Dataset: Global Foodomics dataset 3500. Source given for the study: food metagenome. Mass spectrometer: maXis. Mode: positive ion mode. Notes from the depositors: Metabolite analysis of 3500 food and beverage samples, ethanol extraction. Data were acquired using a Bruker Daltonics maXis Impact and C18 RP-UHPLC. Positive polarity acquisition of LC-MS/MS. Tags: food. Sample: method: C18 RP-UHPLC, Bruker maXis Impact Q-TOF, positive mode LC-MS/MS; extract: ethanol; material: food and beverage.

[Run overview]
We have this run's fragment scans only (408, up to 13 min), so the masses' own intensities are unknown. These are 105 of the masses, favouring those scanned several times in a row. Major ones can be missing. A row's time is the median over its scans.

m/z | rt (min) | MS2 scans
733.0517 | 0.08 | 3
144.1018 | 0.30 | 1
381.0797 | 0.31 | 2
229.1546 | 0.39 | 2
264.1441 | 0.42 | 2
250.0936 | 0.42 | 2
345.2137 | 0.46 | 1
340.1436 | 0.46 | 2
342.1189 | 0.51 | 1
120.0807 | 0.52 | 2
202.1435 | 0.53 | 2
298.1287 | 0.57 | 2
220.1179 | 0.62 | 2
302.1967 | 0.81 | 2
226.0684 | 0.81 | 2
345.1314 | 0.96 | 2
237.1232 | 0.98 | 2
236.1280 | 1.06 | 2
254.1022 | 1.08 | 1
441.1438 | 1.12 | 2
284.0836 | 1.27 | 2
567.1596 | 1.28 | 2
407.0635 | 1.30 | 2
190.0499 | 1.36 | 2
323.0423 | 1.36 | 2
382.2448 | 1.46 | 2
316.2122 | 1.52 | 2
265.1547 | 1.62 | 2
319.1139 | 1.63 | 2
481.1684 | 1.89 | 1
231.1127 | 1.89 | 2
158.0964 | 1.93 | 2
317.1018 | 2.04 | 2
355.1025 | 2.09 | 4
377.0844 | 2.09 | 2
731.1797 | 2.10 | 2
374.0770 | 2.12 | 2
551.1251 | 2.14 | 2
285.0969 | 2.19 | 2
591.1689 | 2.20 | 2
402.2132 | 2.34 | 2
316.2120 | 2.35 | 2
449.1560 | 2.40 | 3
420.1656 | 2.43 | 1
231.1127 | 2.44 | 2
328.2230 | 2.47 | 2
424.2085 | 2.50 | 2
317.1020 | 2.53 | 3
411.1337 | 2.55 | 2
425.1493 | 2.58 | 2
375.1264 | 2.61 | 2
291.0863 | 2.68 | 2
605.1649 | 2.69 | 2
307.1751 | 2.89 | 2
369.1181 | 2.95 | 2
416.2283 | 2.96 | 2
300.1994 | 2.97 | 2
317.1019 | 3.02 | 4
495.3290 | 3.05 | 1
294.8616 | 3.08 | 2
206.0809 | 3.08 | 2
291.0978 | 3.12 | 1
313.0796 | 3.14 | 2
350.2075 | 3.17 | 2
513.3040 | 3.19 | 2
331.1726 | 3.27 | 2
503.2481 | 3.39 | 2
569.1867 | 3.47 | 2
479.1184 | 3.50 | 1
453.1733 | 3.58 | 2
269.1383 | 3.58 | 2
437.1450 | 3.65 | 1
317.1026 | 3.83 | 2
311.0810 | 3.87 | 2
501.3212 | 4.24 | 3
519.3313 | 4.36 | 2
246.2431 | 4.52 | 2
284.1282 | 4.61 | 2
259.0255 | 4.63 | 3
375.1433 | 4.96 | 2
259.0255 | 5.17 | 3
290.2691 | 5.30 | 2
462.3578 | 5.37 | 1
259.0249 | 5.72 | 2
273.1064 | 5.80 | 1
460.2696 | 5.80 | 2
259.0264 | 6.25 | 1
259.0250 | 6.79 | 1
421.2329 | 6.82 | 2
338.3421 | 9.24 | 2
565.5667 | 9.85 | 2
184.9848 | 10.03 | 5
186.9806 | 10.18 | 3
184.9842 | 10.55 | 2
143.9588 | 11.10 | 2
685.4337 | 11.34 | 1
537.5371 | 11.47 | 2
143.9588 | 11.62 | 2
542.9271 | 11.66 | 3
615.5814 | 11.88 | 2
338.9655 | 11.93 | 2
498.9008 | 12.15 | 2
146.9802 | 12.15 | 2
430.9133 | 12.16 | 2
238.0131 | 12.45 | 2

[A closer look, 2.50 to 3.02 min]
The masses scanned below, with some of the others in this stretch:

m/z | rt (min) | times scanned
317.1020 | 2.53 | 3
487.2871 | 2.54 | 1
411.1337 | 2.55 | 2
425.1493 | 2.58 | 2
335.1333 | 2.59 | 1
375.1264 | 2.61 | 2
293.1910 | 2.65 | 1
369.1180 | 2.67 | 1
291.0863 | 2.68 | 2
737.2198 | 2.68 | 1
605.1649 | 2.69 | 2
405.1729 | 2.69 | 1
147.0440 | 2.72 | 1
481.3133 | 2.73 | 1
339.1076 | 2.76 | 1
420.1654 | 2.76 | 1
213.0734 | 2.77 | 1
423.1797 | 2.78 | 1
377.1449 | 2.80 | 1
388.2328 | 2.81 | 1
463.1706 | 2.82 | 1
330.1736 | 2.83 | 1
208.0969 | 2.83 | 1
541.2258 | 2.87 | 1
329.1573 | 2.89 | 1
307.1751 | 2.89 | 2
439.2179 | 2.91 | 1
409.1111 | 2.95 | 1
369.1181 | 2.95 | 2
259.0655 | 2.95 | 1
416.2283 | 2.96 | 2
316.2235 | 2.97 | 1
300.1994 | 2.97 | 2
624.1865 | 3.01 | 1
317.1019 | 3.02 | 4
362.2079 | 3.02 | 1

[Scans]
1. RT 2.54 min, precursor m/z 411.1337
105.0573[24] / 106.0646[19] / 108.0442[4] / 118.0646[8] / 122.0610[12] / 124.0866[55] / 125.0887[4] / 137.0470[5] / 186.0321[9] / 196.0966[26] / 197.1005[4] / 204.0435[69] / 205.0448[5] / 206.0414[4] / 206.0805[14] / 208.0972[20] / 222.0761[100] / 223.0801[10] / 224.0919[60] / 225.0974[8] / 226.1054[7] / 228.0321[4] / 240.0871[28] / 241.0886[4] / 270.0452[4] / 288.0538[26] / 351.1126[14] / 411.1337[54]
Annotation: Ion C17H23N4O6S+, likely [M+H]+ of C17H22N4O6S; structure open. (p = 0.81).
Annotated peaks:
- m/z 105.0573 C7H7N+•
- m/z 106.0646 C7H8N+
- m/z 118.0646 C8H8N+
- m/z 124.0866 C6H10N3+
- m/z 186.0321 C6H8N3O2S+
- m/z 196.0966 C10H14NO3+
- m/z 206.0805 C11H12NO3+
- m/z 208.0972 C11H14NO3+
- m/z 222.0761 C11H12NO4+ (C6H11N3O2S lost)
- m/z 224.0919 C11H14NO4+ (C6H9N3O2S lost)
- m/z 228.0321 C9H10NO4S+ (C8H13N3O2 lost)
- m/z 240.0871 C11H14NO5+ (C6H9N3OS lost)
- m/z 288.0538 C11H14NO6S+ (C6H9N3 lost)
- m/z 351.1126 C15H19N4O4S+ (C2H4O2 lost)
- m/z 411.1337 C17H23N4O6S+ precursor
Structure candidates for C17H22N4O6S [M+H]+, most likely first:
- Cc1cc(C)nc(NS(=O)(=O)c2ccc(NCC(=O)C(O)C(O)CO)cc2)n1 (in silico) (11%)
- not listed (89%)

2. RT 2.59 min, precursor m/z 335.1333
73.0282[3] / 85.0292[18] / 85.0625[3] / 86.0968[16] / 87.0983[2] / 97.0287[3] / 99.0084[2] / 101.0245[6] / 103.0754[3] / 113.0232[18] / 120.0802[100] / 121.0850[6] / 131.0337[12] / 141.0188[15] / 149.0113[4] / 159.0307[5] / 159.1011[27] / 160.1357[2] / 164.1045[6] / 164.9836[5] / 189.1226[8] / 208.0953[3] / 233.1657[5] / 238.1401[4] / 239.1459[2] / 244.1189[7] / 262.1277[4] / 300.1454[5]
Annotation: Neutral losses: C6H8O6 to 159.1011. By mass alone: 159.1011 C8H15O3+, 131.0337 C5H7O4+, 120.0802 C8H10N+, 113.0232 C5H5O3+, 86.0968 C5H12N+. Commonly read as 120.0802 (phenylalanine immonium), 86.0968 (leucine or isoleucine immonium), though other structures fit. No formula scored well. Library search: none.

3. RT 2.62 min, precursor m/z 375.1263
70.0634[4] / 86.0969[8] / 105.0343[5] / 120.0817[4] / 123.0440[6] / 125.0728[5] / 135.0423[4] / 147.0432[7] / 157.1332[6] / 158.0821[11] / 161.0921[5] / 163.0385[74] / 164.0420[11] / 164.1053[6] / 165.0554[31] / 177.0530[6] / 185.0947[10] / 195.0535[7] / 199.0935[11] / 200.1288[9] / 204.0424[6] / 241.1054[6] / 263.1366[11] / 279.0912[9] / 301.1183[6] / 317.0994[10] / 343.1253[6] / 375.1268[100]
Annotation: Neutral losses: C6H8O6 to 199.0935. By mass alone: 161.0921 C6H13N2O3+, 157.1332 C8H17N2O+, 123.0440 C7H7O2+, 86.0969 C5H12N+. No formula scored well. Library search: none.

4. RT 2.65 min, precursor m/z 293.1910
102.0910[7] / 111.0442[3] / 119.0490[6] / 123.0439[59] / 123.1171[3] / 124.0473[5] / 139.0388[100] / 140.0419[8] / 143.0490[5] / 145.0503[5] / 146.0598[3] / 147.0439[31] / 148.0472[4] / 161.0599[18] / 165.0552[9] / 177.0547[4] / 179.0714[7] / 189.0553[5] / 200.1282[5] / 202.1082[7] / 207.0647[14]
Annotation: No formula scored well. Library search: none.

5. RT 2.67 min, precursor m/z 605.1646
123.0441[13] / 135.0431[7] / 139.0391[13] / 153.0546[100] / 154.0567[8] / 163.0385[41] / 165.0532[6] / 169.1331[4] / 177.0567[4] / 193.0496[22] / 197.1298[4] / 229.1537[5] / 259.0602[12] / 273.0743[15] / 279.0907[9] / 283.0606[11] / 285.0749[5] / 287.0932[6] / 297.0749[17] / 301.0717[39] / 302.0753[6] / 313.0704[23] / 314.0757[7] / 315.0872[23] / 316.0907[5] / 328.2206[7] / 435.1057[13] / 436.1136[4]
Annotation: Ion C32H29O12+, likely [M+H]+ of C32H28O12; structure open. (p = 0.88). Class: Flavonoids.
Annotated peaks:
- m/z 123.0441 C7H7O2+
- m/z 135.0431 C8H7O2+
- m/z 139.0391 C7H7O3+
- m/z 153.0546 C8H9O3+
- m/z 163.0385 C9H7O3+
- m/z 193.0496 C10H9O4+
- m/z 259.0602 C14H11O5+
- m/z 283.0606 C16H11O5+
- m/z 285.0749 C16H13O5+
- m/z 297.0749 C17H13O5+
- m/z 313.0704 C17H13O6+
- m/z 315.0872 C17H15O6+
- m/z 435.1057 C24H19O8+ (C8H10O4 lost)

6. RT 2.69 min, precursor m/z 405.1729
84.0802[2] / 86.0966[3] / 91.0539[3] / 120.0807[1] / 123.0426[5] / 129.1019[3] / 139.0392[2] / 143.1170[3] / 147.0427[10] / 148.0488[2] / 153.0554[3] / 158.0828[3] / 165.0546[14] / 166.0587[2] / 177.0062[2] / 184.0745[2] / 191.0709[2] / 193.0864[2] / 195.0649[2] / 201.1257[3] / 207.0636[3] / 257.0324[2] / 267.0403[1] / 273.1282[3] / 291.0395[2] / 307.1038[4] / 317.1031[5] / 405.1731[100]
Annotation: By mass alone: 139.0392 C7H7O3+, 129.1019 C6H13N2O+, 120.0807 C8H10N+, 91.0539 C7H7+, 86.0966 C5H12N+, 84.0802 C5H10N+. Commonly read as 91.0539 (benzyl or tropylium), though other structures fit. No formula scored well. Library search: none.

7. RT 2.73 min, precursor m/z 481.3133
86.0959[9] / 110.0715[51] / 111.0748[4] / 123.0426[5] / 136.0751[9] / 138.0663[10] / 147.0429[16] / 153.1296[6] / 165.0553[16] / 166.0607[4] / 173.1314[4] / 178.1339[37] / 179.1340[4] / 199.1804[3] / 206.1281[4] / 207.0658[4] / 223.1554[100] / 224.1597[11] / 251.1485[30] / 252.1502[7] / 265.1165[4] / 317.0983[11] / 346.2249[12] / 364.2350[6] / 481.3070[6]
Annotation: Ion C23H41N6O5+, likely [M+H]+ of C23H40N6O5; structure open. (p = 0.97). Class: Polypeptides.
Annotated peaks:
- m/z 86.0959 C5H12N+
- m/z 110.0715 C5H8N3+
- m/z 136.0751 C8H10NO+
- m/z 138.0663 C6H8N3O+
- m/z 147.0429 C7H5N3O+•
- m/z 165.0553 C9H9O3+
- m/z 178.1339 C10H16N3+
- m/z 206.1281 C11H16N3O+
- m/z 223.1554 C11H19N4O+
- m/z 346.2249 C20H30N2O3+•
- m/z 364.2350 C18H30N5O3+ (C5H11NO2 lost)
Structure candidates for C23H40N6O5 [M+H]+, most likely first:
- CC(C)CC(NC(=O)C(N)Cc1cnc[nH]1)C(=O)NC(CC(C)C)C(=O)NC(C(=O)O)C(C)C (in silico) (6%)
- CCC(C)C(NC(=O)C(N)Cc1cnc[nH]1)C(=O)NC(CC(C)C)C(=O)NC(C(=O)O)C(C)C (in silico) (4%)
- not listed (90%)

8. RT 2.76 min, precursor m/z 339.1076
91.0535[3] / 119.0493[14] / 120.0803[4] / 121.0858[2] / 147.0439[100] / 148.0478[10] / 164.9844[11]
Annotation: 1,3,4-trihydroxy-5-[(E)-3-(4-hydroxyphenyl)prop-2-enoyl]oxycyclohexane-1-carboxylic acid, C16H18O8, [M+H]+, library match (level 2). SMILES O=C(C=Cc1ccc(O)cc1)OC1CC(O)(C(=O)O)CC(O)C1O Could also be 4-P-Coumaroylquinic acid (O=C(C=Cc1ccc(O)cc1)OC1C(O)CC(O)(C(=O)O)CC1O).
Annotated peaks:
- m/z 91.0535 C7H7+
- m/z 119.0493 C8H7O+
- m/z 147.0439 C9H7O2+ (C7H12O6 lost)

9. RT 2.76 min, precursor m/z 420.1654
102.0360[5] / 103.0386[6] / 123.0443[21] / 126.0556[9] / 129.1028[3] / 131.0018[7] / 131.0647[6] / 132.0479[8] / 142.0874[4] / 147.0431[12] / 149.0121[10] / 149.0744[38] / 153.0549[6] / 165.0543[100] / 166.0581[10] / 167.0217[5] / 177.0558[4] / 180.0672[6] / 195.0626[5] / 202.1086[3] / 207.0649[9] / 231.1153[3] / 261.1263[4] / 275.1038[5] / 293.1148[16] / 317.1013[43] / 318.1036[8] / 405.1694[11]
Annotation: By mass alone: 153.0549 C8H9O3+, 123.0443 C7H7O2+, 103.0386 C4H7O3+. No formula scored well. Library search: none.

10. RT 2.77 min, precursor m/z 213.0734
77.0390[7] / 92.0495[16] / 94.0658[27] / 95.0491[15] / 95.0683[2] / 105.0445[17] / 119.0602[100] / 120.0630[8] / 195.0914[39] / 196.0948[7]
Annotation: By mass alone: 119.0602 C7H7N2+, 105.0445 C6H5N2+, 92.0495 C6H6N+, 77.0390 C6H5+. No formula scored well. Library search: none.

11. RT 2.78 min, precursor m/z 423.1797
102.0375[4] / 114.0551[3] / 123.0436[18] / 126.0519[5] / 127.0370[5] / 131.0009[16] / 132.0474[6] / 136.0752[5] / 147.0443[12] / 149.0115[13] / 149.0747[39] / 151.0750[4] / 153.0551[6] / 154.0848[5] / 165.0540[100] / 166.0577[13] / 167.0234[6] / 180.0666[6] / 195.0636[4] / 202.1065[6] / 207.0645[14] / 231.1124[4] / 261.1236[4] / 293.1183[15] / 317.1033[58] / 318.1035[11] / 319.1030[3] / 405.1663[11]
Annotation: By mass alone: 153.0551 C8H9O3+, 123.0436 C7H7O2+. No formula scored well. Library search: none.

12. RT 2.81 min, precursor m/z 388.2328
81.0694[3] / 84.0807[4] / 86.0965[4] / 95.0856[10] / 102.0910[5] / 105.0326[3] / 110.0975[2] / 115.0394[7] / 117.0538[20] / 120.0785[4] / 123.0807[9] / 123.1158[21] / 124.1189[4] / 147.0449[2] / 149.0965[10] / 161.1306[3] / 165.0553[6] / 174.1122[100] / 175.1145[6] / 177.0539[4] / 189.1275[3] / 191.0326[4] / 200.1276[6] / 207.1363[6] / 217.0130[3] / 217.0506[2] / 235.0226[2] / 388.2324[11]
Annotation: By mass alone: 174.1122 C8H16NO3+, 149.0965 C10H13O+, 123.0807 C8H11O+, 115.0394 C5H7O3+, 95.0856 C7H11+. No formula scored well. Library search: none.

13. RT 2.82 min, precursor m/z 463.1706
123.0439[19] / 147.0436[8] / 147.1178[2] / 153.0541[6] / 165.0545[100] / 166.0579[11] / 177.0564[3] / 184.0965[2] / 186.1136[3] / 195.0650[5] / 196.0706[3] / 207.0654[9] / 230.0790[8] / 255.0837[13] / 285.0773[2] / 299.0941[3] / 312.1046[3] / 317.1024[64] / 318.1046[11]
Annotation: By mass alone: 153.0541 C8H9O3+, 123.0439 C7H7O2+. No formula scored well. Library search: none.

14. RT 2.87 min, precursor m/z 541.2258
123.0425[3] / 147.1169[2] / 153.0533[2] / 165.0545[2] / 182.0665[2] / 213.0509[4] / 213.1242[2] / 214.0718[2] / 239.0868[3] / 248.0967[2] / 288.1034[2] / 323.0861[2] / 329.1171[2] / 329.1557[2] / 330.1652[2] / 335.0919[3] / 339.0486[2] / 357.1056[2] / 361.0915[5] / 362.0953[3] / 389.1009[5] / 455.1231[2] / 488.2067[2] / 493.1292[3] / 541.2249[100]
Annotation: Composition C24H38NaO12+; not identified further. This scan alone may not settle the call.

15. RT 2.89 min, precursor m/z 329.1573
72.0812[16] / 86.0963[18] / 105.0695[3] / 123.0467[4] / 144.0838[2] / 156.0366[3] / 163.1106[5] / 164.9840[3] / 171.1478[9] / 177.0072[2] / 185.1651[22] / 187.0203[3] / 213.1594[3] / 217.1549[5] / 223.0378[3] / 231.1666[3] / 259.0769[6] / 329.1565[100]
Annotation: By mass alone: 105.0695 C8H9+, 86.0963 C5H12N+, 72.0812 C4H10N+. Commonly read as 86.0963 (leucine or isoleucine immonium), though other structures fit. No formula scored well. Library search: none.

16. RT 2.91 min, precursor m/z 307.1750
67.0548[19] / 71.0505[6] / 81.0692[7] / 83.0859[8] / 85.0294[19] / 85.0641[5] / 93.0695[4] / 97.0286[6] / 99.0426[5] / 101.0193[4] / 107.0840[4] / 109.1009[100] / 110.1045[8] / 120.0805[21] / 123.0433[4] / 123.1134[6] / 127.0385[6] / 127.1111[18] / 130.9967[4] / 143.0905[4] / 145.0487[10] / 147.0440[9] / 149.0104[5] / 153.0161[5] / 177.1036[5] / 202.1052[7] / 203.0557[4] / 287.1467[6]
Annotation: Neutral losses: C6H12O6 to 127.1111. By mass alone: 120.0805 C8H10N+, 109.1009 C8H13+, 97.0286 C5H5O2+, 83.0859 C6H11+. Commonly read as 120.0805 (phenylalanine immonium), though other structures fit. Ranked ion formulas (unconfirmed): C14H27O7+, score 0.28. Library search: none.

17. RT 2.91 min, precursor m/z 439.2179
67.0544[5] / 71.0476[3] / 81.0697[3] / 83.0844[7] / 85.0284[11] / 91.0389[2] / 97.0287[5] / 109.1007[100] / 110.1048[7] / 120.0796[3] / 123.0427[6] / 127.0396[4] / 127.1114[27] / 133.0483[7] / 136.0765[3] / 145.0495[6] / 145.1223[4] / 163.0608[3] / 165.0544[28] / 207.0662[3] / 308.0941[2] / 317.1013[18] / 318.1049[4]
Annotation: Ion C19H35O11+, likely [M+H]+ of C19H34O11; structure open. (p = 0.70). Class: Fatty Acyls.
Annotated peaks:
- m/z 67.0544 C5H7+
- m/z 85.0284 C4H5O2+
- m/z 97.0287 C5H5O2+
- m/z 109.1007 C8H13+
- m/z 127.1114 C8H15O+
- m/z 145.0495 C6H9O4+
- m/z 165.0544 C9H9O3+

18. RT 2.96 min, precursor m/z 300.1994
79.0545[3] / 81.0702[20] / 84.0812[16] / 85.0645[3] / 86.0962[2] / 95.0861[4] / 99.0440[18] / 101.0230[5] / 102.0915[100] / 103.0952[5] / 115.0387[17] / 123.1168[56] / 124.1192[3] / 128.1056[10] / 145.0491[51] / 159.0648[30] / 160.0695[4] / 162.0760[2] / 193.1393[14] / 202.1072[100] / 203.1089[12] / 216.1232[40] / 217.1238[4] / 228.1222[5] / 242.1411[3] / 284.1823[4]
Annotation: Reads as magnesium adduct ion (MgC12H31NO4Na+). (p = 0.56)

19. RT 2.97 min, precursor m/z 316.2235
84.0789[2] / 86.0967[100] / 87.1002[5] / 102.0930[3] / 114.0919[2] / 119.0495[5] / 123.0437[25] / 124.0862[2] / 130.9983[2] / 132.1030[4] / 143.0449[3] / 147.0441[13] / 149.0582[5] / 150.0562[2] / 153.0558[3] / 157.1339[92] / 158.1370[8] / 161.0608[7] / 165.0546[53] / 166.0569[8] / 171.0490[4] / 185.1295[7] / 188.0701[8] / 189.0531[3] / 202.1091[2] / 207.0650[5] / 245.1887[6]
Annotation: Ion C15H30N3O4+, likely [M+H]+ of C15H29N3O4; structure open. (p = 0.91).
Annotated peaks:
- m/z 86.0967 C5H12N+
- m/z 119.0495 C8H7O+
- m/z 123.0437 C7H7O2+
- m/z 147.0441 C9H7O2+
- m/z 157.1339 C8H17N2O+ (C7H13NO3 lost)
- m/z 165.0546 C9H9O3+

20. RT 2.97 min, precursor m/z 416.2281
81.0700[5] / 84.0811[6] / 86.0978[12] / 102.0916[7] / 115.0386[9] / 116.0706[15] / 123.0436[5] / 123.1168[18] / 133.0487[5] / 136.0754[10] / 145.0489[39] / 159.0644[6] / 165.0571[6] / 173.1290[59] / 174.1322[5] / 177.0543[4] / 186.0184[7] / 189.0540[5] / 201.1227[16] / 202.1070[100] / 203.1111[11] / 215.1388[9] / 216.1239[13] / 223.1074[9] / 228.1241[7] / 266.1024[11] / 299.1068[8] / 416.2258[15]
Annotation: Ion C20H34NO8+, likely [M+H]+ of C20H33NO8; structure open. This scan alone may not settle the call. (p = 0.87).
Annotated peaks:
- m/z 81.0700 C6H9+
- m/z 84.0811 C5H10N+
- m/z 102.0916 C5H12NO+
- m/z 115.0386 C5H7O3+
- m/z 116.0706 C5H10NO2+
- m/z 123.0436 C7H7O2+
- m/z 123.1168 C9H15+
- m/z 133.0487 C5H9O4+
- m/z 136.0754 C8H10NO+
- m/z 145.0489 C6H9O4+
- m/z 159.0644 C7H11O4+
- m/z 177.0543 C10H9O3+
- m/z 189.0540 C11H9O3+
- m/z 202.1070 C9H16NO4+
- m/z 416.2258 C20H34NO8+ precursor

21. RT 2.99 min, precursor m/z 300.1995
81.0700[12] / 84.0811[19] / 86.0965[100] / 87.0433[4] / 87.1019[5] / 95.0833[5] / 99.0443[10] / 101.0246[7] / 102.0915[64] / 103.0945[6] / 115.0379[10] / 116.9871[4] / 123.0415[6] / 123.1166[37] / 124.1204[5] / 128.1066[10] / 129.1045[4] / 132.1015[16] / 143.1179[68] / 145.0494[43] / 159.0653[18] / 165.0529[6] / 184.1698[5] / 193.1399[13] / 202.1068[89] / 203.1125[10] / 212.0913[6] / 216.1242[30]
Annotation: By mass alone: 143.1179 C7H15N2O+, 132.1015 C6H14NO2+, 128.1066 C7H14NO+, 123.1166 C9H15+, 102.0915 C5H12NO+, 99.0443 C5H7O2+, 86.0965 C5H12N+, 84.0811 C5H10N+, 81.0700 C6H9+. Commonly read as 86.0965 (leucine or isoleucine immonium), 84.0811 (lysine or pipecolate immonium), though other structures fit. No formula scored well. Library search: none.

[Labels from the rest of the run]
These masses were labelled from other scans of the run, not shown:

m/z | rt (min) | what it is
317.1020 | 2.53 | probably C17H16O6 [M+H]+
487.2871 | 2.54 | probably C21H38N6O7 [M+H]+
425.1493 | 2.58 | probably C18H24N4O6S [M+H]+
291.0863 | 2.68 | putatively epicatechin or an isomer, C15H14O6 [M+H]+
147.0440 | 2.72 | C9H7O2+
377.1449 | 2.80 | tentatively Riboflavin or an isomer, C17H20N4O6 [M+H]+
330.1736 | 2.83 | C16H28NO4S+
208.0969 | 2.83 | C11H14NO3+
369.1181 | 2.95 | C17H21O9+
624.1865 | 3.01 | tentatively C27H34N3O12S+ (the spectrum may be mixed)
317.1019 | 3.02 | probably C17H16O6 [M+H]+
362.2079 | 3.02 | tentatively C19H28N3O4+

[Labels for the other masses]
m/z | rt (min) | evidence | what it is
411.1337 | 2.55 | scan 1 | probably C17H22N4O6S [M+H]+
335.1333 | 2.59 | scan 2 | unknown
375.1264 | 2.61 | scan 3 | unknown
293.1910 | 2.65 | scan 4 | unknown
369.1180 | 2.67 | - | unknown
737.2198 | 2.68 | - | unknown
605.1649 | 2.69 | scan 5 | probably C32H28O12 [M+H]+
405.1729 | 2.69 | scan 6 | unknown
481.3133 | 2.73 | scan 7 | probably C23H40N6O5 [M+H]+
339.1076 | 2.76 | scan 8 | putatively 1,3,4-trihydroxy-5-[(E)-3-(4-hydroxyphenyl)prop-2-enoyl]oxycyclohexane-1-carboxylic acid or an isomer, C16H18O8 [M+H]+
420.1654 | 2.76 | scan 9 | unknown
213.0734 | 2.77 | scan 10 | unknown
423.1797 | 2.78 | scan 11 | unknown
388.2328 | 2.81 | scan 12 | unknown
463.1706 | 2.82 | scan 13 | unknown
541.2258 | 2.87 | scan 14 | probably C24H38NaO12+
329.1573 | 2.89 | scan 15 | unknown
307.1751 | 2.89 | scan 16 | unknown
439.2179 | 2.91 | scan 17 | probably C19H34O11 [M+H]+
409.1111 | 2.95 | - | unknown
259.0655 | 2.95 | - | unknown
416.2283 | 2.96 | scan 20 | probably C20H33NO8 [M+H]+
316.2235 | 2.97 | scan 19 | probably C15H29N3O4 [M+H]+
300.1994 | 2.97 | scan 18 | probably a magnesium adduct ion